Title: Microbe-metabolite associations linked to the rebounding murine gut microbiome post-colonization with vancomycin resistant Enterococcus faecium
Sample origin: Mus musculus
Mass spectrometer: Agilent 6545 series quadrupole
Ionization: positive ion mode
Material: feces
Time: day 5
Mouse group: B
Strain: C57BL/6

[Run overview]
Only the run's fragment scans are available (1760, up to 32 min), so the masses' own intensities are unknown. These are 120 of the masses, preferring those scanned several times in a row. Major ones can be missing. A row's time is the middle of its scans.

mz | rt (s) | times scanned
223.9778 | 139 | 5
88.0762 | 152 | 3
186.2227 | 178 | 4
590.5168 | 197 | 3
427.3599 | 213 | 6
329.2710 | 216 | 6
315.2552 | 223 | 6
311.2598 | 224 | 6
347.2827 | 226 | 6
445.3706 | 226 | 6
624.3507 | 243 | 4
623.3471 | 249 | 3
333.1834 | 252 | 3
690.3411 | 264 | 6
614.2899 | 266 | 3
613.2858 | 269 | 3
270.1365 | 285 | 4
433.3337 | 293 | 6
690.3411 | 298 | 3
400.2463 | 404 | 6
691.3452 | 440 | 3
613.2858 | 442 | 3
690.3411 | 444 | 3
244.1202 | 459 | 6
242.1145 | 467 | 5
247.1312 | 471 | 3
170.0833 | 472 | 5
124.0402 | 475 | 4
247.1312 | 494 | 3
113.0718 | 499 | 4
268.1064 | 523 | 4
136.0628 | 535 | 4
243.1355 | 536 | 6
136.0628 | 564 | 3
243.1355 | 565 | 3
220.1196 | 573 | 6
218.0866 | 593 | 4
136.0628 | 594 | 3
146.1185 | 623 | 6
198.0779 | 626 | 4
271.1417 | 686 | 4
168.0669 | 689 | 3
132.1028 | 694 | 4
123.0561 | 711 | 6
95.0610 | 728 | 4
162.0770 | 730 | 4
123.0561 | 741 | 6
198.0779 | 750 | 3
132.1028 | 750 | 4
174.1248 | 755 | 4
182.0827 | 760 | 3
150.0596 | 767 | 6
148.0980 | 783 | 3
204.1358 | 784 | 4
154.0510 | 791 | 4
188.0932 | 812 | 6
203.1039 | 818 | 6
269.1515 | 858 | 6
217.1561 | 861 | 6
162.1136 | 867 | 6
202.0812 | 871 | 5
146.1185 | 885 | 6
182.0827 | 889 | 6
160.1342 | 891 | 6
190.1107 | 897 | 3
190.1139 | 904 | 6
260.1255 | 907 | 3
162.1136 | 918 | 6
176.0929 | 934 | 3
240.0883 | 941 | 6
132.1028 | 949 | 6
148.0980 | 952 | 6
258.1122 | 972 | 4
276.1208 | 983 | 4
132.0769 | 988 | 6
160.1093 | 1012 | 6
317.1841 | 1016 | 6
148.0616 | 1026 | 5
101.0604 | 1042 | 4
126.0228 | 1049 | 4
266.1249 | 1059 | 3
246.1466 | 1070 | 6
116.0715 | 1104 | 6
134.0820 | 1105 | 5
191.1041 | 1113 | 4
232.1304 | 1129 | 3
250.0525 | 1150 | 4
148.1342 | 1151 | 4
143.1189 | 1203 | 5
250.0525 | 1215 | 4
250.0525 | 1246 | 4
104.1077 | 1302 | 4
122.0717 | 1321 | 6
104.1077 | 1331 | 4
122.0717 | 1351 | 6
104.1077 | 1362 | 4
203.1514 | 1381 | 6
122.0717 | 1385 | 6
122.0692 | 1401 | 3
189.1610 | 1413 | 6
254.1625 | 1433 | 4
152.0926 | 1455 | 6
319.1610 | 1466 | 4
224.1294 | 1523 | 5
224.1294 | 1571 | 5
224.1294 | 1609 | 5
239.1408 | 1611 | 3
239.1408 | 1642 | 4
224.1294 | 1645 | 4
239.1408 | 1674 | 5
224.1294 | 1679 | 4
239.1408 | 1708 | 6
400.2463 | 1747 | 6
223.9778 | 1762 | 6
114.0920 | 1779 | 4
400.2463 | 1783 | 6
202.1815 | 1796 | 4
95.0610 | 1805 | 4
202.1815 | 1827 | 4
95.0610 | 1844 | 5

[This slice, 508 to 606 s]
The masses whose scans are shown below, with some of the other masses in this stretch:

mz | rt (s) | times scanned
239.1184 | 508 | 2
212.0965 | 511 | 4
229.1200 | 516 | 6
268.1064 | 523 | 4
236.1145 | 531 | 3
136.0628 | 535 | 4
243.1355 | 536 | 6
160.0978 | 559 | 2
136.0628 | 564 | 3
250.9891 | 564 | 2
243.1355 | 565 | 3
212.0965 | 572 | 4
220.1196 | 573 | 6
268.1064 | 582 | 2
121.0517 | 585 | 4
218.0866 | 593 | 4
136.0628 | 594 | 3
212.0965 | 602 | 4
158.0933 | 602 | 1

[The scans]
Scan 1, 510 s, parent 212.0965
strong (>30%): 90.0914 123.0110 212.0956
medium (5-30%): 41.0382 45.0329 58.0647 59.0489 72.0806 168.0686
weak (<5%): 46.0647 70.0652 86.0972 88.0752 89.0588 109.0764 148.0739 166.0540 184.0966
Composition C7H18NO4S+; not identified further.
Peak formulas, by exact mass:
- 212.0956 C7H18NO4S+ (precursor)
- 168.0686 C5H14NO3S+ (C2H4O lost)
- 123.0110 C3H7O3S+ (C4H11NO lost)
- 90.0914 C4H12NO+
- 88.0752 C4H10NO+
- 72.0806 C4H10N+
- 70.0652 C4H8N+
- 59.0489 C3H7O+
- 58.0647 C3H8N+
- 46.0647 C2H8N+
- 45.0329 C2H5O+
- 41.0382 C3H5+

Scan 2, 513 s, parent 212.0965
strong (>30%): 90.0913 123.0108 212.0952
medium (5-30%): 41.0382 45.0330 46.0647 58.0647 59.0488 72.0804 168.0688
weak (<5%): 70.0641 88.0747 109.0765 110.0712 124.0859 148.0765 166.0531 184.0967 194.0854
Composition C7H18NO4S+; not identified further.
Peak formulas, by exact mass:
- 212.0952 C7H18NO4S+ (precursor)
- 168.0688 C5H14NO3S+ (C2H4O lost)
- 123.0108 C3H7O3S+ (C4H11NO lost)
- 90.0913 C4H12NO+
- 88.0747 C4H10NO+
- 72.0804 C4H10N+
- 59.0488 C3H7O+
- 58.0647 C3H8N+
- 46.0647 C2H8N+
- 45.0330 C2H5O+
- 41.0382 C3H5+

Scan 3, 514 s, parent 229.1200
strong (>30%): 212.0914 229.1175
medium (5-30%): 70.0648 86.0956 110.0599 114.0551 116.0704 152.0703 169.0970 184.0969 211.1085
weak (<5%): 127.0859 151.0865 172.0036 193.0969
Likely formula C10H16N2O4 ([M+H]+, ion C10H17N2O4+).
Peak formulas, by exact mass:
- 229.1175 C10H17N2O4+ (precursor)
- 212.0914 C10H14NO4+ (NH3 lost)
- 193.0969 C10H13N2O2+ (2 H2O lost)
- 184.0969 C9H14NO3+ (CH3NO lost)
- 169.0970 C8H13N2O2+ (C2H4O2 lost)
- 152.0703 C8H10NO2+ (C2H7NO2 lost)
- 151.0865 C8H11N2O+ (C2H6O3 lost)
- 116.0704 C5H10NO2+
- 114.0551 C5H8NO2+
- 110.0599 C6H8NO+
- 86.0956 C5H12N+
- 70.0648 C4H8N+

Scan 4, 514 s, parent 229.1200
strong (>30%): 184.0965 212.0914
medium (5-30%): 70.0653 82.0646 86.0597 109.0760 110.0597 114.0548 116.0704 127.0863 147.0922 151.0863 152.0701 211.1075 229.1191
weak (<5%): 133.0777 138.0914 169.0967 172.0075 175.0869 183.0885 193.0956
Likely formula C10H16N2O4 ([M+H]+, ion C10H17N2O4+). Likely class: Carboxylic acids and derivatives.
Peak formulas, by exact mass:
- 229.1191 C10H17N2O4+ (precursor)
- 212.0914 C10H14NO4+ (NH3 lost)
- 211.1075 C10H15N2O3+ (H2O lost)
- 184.0965 C9H14NO3+ (CH3NO lost)
- 152.0701 C8H10NO2+ (C2H7NO2 lost)
- 151.0863 C8H11N2O+ (C2H6O3 lost)
- 147.0922 C9H11N2+
- 127.0863 C6H11N2O+
- 116.0704 C5H10NO2+
- 114.0548 C5H8NO2+
- 110.0597 C6H8NO+
- 109.0760 C6H9N2+
- 86.0597 C4H8NO+
- 82.0646 C5H8N+
- 70.0653 C4H8N+
Candidates for C10H16N2O4 [M+H]+, with the chance of each:
- NC(=O)CCCC(=O)N1CCCC1C(=O)O (in silico) 0.21
- CC(CC(N)=O)C(=O)N1CCCC1C(=O)O 0.05
- something else 0.74

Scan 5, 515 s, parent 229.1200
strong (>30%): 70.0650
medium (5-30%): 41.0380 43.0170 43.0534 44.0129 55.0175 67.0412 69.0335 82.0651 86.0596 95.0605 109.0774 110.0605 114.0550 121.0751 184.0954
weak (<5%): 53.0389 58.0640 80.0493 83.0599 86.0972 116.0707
Likely formula C10H16N2O4 ([M+H]+, ion C10H17N2O4+). Likely class: Carboxylic acids and derivatives.
Peak formulas, by exact mass:
- 121.0751 C7H9N2+
- 114.0550 C5H8NO2+
- 110.0605 C6H8NO+
- 95.0605 C5H7N2+
- 86.0596 C4H8NO+
- 82.0651 C5H8N+
- 80.0493 C5H6N+
- 70.0650 C4H8N+
- 69.0335 C4H5O+
- 55.0175 C3H3O+
- 44.0129 CH2NO+
- 43.0534 C3H7+
- 43.0170 C2H3O+
- 41.0380 C3H5+
Candidates for C10H16N2O4 [M+H]+, with the chance of each:
- NC(=O)CCCC(=O)N1CCCC1C(=O)O (in silico) 0.19
- CC(CC(N)=O)C(=O)OC(=O)C1CCCN1 0.04
- CC(CC(N)=O)C(=O)N1CCCC1C(=O)O 0.03
- something else 0.74

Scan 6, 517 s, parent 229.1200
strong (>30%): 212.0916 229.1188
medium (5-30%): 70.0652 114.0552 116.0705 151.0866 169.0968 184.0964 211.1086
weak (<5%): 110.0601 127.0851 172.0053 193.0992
Likely formula C10H16N2O4 ([M+H]+, ion C10H17N2O4+). Likely class: Carboxylic acids and derivatives.
Peak formulas, by exact mass:
- 229.1188 C10H17N2O4+ (precursor)
- 212.0916 C10H14NO4+ (NH3 lost)
- 184.0964 C9H14NO3+ (CH3NO lost)
- 169.0968 C8H13N2O2+ (C2H4O2 lost)
- 151.0866 C8H11N2O+ (C2H6O3 lost)
- 116.0705 C5H10NO2+
- 114.0552 C5H8NO2+
- 110.0601 C6H8NO+
- 70.0652 C4H8N+

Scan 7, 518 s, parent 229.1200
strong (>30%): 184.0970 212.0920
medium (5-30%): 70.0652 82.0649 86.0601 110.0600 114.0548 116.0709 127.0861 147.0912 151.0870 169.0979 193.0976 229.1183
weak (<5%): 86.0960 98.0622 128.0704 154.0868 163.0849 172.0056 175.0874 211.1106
Likely formula C10H16N2O4 ([M+H]+, ion C10H17N2O4+). Likely class: Carboxylic acids and derivatives.
Peak formulas, by exact mass:
- 229.1183 C10H17N2O4+ (precursor)
- 212.0920 C10H14NO4+ (NH3 lost)
- 193.0976 C10H13N2O2+ (2 H2O lost)
- 184.0970 C9H14NO3+ (CH3NO lost)
- 151.0870 C8H11N2O+ (C2H6O3 lost)
- 147.0912 C9H11N2+
- 128.0704 C6H10NO2+
- 127.0861 C6H11N2O+
- 116.0709 C5H10NO2+
- 114.0548 C5H8NO2+
- 110.0600 C6H8NO+
- 86.0960 C5H12N+
- 86.0601 C4H8NO+
- 82.0649 C5H8N+
- 70.0652 C4H8N+
Candidates for C10H16N2O4 [M+H]+, with the chance of each:
- NC(=O)CCCC(=O)N1CCCC1C(=O)O (in silico) 0.19
- CC(CC(N)=O)C(=O)N1CCCC1C(=O)O 0.07
- something else 0.74

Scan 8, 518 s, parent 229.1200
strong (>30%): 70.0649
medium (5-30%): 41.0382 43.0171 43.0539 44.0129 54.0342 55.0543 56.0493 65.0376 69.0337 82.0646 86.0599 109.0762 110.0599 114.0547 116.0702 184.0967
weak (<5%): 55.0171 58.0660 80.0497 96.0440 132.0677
Likely formula C10H16N2O4 ([M+H]+, ion C10H17N2O4+).
Peak formulas, by exact mass:
- 184.0967 C9H14NO3+ (CH3NO lost)
- 116.0702 C5H10NO2+
- 114.0547 C5H8NO2+
- 110.0599 C6H8NO+
- 109.0762 C6H9N2+
- 86.0599 C4H8NO+
- 82.0646 C5H8N+
- 80.0497 C5H6N+
- 70.0649 C4H8N+
- 69.0337 C4H5O+
- 65.0376 C5H5+
- 58.0660 C3H8N+
- 56.0493 C3H6N+
- 55.0543 C4H7+
- 55.0171 C3H3O+
- 54.0342 C3H4N+
- 44.0129 CH2NO+
- 43.0539 C3H7+
- 43.0171 C2H3O+
- 41.0382 C3H5+
Candidates for C10H16N2O4 [M+H]+, with the chance of each:
- NC(=O)CCCC(=O)N1CCCC1C(=O)O (in silico) 0.19
- CC(CC(N)=O)C(=O)OC(=O)C1CCCN1 0.04
- CC(CC(N)=O)C(=O)N1CCCC1C(=O)O 0.03
- something else 0.74

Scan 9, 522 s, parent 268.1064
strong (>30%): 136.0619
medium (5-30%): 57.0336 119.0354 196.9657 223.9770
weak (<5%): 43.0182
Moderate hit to Adenosine, Nc1ncnc2c1ncn2C1OC(CO)C(O)C1O; C10H13N5O4 as [M+H]+. The formula is firmer than the structure.
Peak formulas, by exact mass:
- 136.0619 C5H6N5+
- 119.0354 C5H3N4+
- 57.0336 C3H5O+

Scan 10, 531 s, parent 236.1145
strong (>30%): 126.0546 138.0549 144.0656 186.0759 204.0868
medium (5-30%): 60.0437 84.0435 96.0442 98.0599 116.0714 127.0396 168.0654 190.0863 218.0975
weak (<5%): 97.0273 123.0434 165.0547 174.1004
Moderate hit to Methyl 2-acetamido-2-deoxy-beta-D-glucopyranoside, COC1OC(CO)C(O)C(O)C1NC(C)=O; C9H17NO6 as [M+H]+. The formula is firmer than the structure.
Peak formulas, by exact mass:
- 204.0868 C8H14NO5+ (CH4O lost)
- 186.0759 C8H12NO4+
- 168.0654 C8H10NO3+
- 144.0656 C6H10NO3+ (C3H8O3 lost)
- 138.0549 C7H8NO2+
- 126.0546 C6H8NO2+

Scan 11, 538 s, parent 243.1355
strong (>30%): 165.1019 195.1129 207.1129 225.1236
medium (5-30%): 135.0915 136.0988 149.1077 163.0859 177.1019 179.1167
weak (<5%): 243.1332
Likely formula C11H18N2O4 ([M+H]+, ion C11H19N2O4+).
Peak formulas, by exact mass:
- 243.1332 C11H19N2O4+ (precursor)
- 225.1236 C11H17N2O3+ (H2O lost)
- 207.1129 C11H15N2O2+ (2 H2O lost)
- 195.1129 C10H15N2O2+ (CH4O2 lost)
- 179.1167 C10H15N2O+ (CH2O2 + H2O lost)
- 177.1019 C10H13N2O+
- 165.1019 C9H13N2O+ (C2H6O3 lost)
- 163.0859 C9H11N2O+
- 149.1077 C9H13N2+ (C2H6O4 lost)
- 136.0988 C8H12N2+•
- 135.0915 C8H11N2+
Candidates for C11H18N2O4 [M+H]+, with the chance of each:
- Cc1nc(C)c(C(O)C(O)C(O)CO)nc1C (in silico) 0.17
- Cc1c(CO)c(CO)c(CO)c(N)c1NCO 0.04
- something else 0.79

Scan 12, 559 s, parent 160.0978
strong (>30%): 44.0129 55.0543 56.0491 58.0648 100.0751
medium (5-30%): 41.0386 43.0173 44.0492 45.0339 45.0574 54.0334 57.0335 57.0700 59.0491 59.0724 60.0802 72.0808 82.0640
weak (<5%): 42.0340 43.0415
Composition C7H14NO3+; not identified further.
Peak formulas, by exact mass:
- 100.0751 C5H10NO+ (C2H4O2 lost)
- 82.0640 C5H8N+ (C2H6O3 lost)
- 72.0808 C4H10N+ (C3H4O3 lost)
- 60.0802 C3H10N+
- 59.0491 C3H7O+
- 58.0648 C3H8N+
- 57.0700 C4H9+
- 57.0335 C3H5O+
- 56.0491 C3H6N+
- 55.0543 C4H7+
- 54.0334 C3H4N+
- 45.0339 C2H5O+
- 44.0492 C2H6N+
- 44.0129 CH2NO+
- 43.0173 C2H3O+
- 42.0340 C2H4N+
- 41.0386 C3H5+

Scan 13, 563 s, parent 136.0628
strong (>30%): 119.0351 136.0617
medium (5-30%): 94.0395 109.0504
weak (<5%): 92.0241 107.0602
Composition C5H6N5+; not identified further.
Peak formulas, by exact mass:
- 136.0617 C5H6N5+ (precursor)
- 119.0351 C5H3N4+ (NH3 lost)
- 109.0504 C4H5N4+ (HCN lost)
- 94.0395 C4H4N3+ (CH2N2 lost)
- 92.0241 C4H2N3+ (CH4N2 lost)

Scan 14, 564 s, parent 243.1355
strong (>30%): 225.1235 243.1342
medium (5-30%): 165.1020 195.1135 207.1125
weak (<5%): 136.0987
Likely formula C11H18N2O4 ([M+H]+, ion C11H19N2O4+).
Peak formulas, by exact mass:
- 243.1342 C11H19N2O4+ (precursor)
- 225.1235 C11H17N2O3+ (H2O lost)
- 207.1125 C11H15N2O2+ (2 H2O lost)
- 165.1020 C9H13N2O+ (C2H6O3 lost)
Candidates for C11H18N2O4 [M+H]+, with the chance of each:
- Cc1nc(C)c(C(O)C(O)C(O)CO)nc1C (in silico) 0.17
- Cc1c(CO)c(CO)c(CO)c(N)c1NCO 0.04
- something else 0.79

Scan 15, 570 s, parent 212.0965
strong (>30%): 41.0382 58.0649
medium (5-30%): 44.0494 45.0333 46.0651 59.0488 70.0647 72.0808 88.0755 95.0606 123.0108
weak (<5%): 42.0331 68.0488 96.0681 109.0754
[M]+ of C7H18NO4S, probably C[N+](C)(CCO)CCCS(=O)(=O)[O-]. Likely class: Organic sulfonic acids and derivatives.
Peak formulas, by exact mass:
- 123.0108 C3H7O3S+ (C4H11NO lost)
- 88.0755 C4H10NO+
- 72.0808 C4H10N+
- 70.0647 C4H8N+
- 59.0488 C3H7O+
- 58.0649 C3H8N+ dimethyliminium
- 46.0651 C2H8N+
- 45.0333 C2H5O+
- 44.0494 C2H6N+
- 42.0331 C2H4N+
- 41.0382 C3H5+
Candidates for C7H17NO4S [M]+, with the chance of each:
- C[N+](C)(CCO)CCCS(=O)(=O)[O-] 0.81
- something else 0.19

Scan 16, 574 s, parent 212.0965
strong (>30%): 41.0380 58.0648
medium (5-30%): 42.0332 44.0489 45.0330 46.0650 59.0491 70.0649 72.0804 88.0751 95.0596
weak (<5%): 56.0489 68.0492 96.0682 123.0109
[M]+ of C7H18NO4S, probably C[N+](C)(CCO)CCCS(=O)(=O)[O-].
Peak formulas, by exact mass:
- 88.0751 C4H10NO+
- 72.0804 C4H10N+
- 70.0649 C4H8N+
- 68.0492 C4H6N+
- 59.0491 C3H7O+
- 58.0648 C3H8N+ dimethyliminium
- 46.0650 C2H8N+
- 45.0330 C2H5O+
- 44.0489 C2H6N+
- 42.0332 C2H4N+
- 41.0380 C3H5+
Candidates for C7H17NO4S [M]+, with the chance of each:
- C[N+](C)(CCO)CCCS(=O)(=O)[O-] 0.81
- something else 0.19

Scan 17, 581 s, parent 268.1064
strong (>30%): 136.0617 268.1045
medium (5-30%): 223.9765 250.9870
[M+H]+ of C10H13N5O4, probably Adenosine, Nc1ncnc2c1ncn2C1OC(CO)C(O)C1O. A better scan would help confirm this.
Peak formulas, by exact mass:
- 268.1045 C10H14N5O4+ (precursor)
- 136.0617 C5H6N5+ protonated adenine
Candidates for C10H13N5O4 [M+H]+, with the chance of each:
- Adenosine, Nc1ncnc2c1ncn2C1OC(CO)C(O)C1O 0.84
- something else 0.16

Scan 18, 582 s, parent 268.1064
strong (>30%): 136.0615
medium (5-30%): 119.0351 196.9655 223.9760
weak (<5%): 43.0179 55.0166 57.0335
C10H13N5O4, [M+H]+: Adenosine or an isomer (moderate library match). Nc1ncnc2c1ncn2C1OC(CO)C(O)C1O.
Peak formulas, by exact mass:
- 136.0615 C5H6N5+
- 119.0351 C5H3N4+
- 57.0335 C3H5O+

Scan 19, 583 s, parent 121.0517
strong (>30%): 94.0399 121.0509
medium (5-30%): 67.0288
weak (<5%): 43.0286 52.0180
[M+H]+ of C5H4N4, probably Purine, c1ncc2nc[nH]c2n1.
Peak formulas, by exact mass:
- 121.0509 C5H5N4+ (precursor)
- 94.0399 C4H4N3+ (HCN lost)
- 67.0288 C3H3N2+ (C2H2N2 lost)
- 52.0180 C3H2N+ (C2H3N3 lost)
Candidates for C5H4N4 [M+H]+, with the chance of each:
- Purine, c1ncc2nc[nH]c2n1 0.86
- something else 0.14

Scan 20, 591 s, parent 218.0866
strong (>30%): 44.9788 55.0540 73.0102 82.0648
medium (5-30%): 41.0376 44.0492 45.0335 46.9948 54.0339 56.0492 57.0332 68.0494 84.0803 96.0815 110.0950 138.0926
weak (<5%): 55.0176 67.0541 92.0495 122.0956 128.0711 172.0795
Tentative composition C9H16NO3S+.
Peak formulas, by exact mass:
- 172.0795 C8H14NOS+ (CH2O2 lost)
- 128.0711 C6H10NO2+ (C3H6OS lost)
- 122.0956 C8H12N+ (CH4O3S lost)
- 96.0815 C6H10N+
- 84.0803 C5H10N+
- 82.0648 C5H8N+
- 73.0102 C3H5S+
- 68.0494 C4H6N+
- 67.0541 C5H7+
- 57.0332 C3H5O+
- 56.0492 C3H6N+
- 55.0540 C4H7+
- 54.0339 C3H4N+
- 46.9948 CH3S+
- 45.0335 C2H5O+
- 44.9788 CHS+
- 44.0492 C2H6N+
- 41.0376 C3H5+

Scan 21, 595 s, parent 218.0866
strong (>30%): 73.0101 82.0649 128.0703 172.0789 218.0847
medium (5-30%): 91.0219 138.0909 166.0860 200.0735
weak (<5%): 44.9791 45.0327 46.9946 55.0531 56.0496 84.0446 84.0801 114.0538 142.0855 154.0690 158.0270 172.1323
Likely formula C9H15NO3S ([M+H]+, ion C9H16NO3S+). Likely class: Carboxylic acids and derivatives.
Peak formulas, by exact mass:
- 218.0847 C9H16NO3S+ (precursor)
- 200.0735 C9H14NO2S+ (H2O lost)
- 172.0789 C8H14NOS+ (CH2O2 lost)
- 166.0860 C9H12NO2+
- 158.0270 C6H8NO2S+ (C3H8O lost)
- 154.0690 C8H12NS+ (CH2O2 + H2O lost)
- 138.0909 C8H12NO+ (CH4O2S lost)
- 128.0703 C6H10NO2+ (C3H6OS lost)
- 91.0219 C3H7OS+
- 84.0801 C5H10N+
- 84.0446 C4H6NO+
- 82.0649 C5H8N+
- 73.0101 C3H5S+
- 56.0496 C3H6N+
- 46.9946 CH3S+
- 44.9791 CHS+

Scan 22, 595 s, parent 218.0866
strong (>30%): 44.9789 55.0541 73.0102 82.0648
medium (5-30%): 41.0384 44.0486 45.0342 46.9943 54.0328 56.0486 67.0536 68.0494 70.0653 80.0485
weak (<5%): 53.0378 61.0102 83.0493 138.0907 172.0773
Tentative composition C9H16NO3S+.
Peak formulas, by exact mass:
- 82.0648 C5H8N+
- 80.0485 C5H6N+
- 73.0102 C3H5S+
- 70.0653 C4H8N+
- 68.0494 C4H6N+
- 67.0536 C5H7+
- 61.0102 C2H5S+
- 56.0486 C3H6N+
- 55.0541 C4H7+
- 54.0328 C3H4N+
- 46.9943 CH3S+
- 45.0342 C2H5O+
- 44.9789 CHS+
- 44.0486 C2H6N+
- 41.0384 C3H5+

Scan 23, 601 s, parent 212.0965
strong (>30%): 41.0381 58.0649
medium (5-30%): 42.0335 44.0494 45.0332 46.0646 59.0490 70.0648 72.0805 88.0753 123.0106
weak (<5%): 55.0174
[M]+ of C7H18NO4S, probably C[N+](C)(CCO)CCCS(=O)(=O)[O-].
Peak formulas, by exact mass:
- 123.0106 C3H7O3S+ (C4H11NO lost)
- 88.0753 C4H10NO+
- 72.0805 C4H10N+
- 70.0648 C4H8N+
- 59.0490 C3H7O+
- 58.0649 C3H8N+ dimethyliminium
- 46.0646 C2H8N+
- 45.0332 C2H5O+
- 44.0494 C2H6N+
- 42.0335 C2H4N+
- 41.0381 C3H5+
Candidates for C7H17NO4S [M]+, with the chance of each:
- C[N+](C)(CCO)CCCS(=O)(=O)[O-] 0.81
- something else 0.19

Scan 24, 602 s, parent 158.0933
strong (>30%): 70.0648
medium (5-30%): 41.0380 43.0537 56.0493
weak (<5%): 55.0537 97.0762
Likely formula C6H11N3O2 ([M+H]+, ion C6H12N3O2+).
Peak formulas, by exact mass:
- 70.0648 C4H8N+ (C2H4N2O2 lost)
- 56.0493 C3H6N+
- 55.0537 C4H7+
- 43.0537 C3H7+
- 41.0380 C3H5+
Candidates, with the chance of each:
- (2-oxopiperidin-3-yl)urea, NC(=O)NC1CCCNC1=O as [M+H]+ 0.11
- Citrulline, NC(=O)NCCCC(N)C(=O)O as [M+H-H2O]+ 0.08
- 2-amino-5-(iminomethylideneamino)pentanoic acid, N=C=NCCCC(N)C(=O)O as [M+H]+ 0.07
- something else 0.74

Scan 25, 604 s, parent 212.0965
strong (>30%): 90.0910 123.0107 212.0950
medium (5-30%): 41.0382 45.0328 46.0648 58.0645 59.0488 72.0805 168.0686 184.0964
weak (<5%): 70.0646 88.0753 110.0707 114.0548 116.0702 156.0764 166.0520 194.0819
Composition C7H18NO4S+; not identified further. Likely class: Organic sulfonic acids and derivatives.
Peak formulas, by exact mass:
- 212.0950 C7H18NO4S+ (precursor)
- 168.0686 C5H14NO3S+ (C2H4O lost)
- 123.0107 C3H7O3S+ (C4H11NO lost)
- 116.0702 C5H10NO2+
- 114.0548 C5H8NO2+
- 90.0910 C4H12NO+
- 88.0753 C4H10NO+
- 72.0805 C4H10N+
- 70.0646 C4H8N+
- 59.0488 C3H7O+
- 58.0645 C3H8N+
- 46.0648 C2H8N+
- 45.0328 C2H5O+
- 41.0382 C3H5+

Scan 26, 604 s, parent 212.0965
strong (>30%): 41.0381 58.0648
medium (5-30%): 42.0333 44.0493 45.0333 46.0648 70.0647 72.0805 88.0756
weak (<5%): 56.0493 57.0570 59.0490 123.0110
[M]+ of C7H18NO4S, probably C[N+](C)(CCO)CCCS(=O)(=O)[O-]. Likely class: Organic sulfonic acids and derivatives.
Peak formulas, by exact mass:
- 88.0756 C4H10NO+
- 72.0805 C4H10N+
- 70.0647 C4H8N+
- 59.0490 C3H7O+
- 58.0648 C3H8N+ dimethyliminium
- 46.0648 C2H8N+
- 45.0333 C2H5O+
- 44.0493 C2H6N+
- 42.0333 C2H4N+
- 41.0381 C3H5+
Candidates for C7H17NO4S [M]+, with the chance of each:
- C[N+](C)(CCO)CCCS(=O)(=O)[O-] 0.81
- something else 0.19

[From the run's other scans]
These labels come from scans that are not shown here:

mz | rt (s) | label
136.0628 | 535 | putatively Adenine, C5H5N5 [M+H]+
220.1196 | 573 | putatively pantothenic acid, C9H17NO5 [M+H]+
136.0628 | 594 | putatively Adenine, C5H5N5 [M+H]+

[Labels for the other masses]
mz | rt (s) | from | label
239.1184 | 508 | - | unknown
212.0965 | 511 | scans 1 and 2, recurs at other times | C7H18NO4S+ (perhaps background, or a peak's tail)
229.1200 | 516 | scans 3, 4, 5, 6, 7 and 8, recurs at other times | probably C10H16N2O4 [M+H]+ (perhaps background, or a peak's tail)
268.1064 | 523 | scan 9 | tentatively Adenosine or an isomer, C10H13N5O4 [M+H]+
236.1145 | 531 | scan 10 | tentatively Methyl 2-acetamido-2-deoxy-beta-D-glucopyranoside or an isomer, C9H17NO6 [M+H]+
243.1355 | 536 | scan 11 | probably C11H18N2O4 [M+H]+
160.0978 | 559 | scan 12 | C7H14NO3+
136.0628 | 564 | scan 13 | C5H6N5+
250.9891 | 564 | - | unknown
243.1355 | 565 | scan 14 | probably C11H18N2O4 [M+H]+
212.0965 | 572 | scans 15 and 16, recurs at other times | likely C[N+](C)(CCO)CCCS(=O)(=O)[O-], C7H18NO4S [M]+, usually a lab contaminant (perhaps background, or a peak's tail)
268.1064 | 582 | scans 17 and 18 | likely Adenosine, C10H13N5O4 [M+H]+
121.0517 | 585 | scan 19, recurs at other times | likely Purine, C5H4N4 [M+H]+ (perhaps background, or a peak's tail)
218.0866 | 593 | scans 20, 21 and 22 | probably C9H15NO3S [M+H]+
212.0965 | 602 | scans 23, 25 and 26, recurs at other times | likely C[N+](C)(CCO)CCCS(=O)(=O)[O-], C7H18NO4S [M]+, usually a lab contaminant (perhaps background, or a peak's tail)
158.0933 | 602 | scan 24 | probably C6H11N3O2 [M+H]+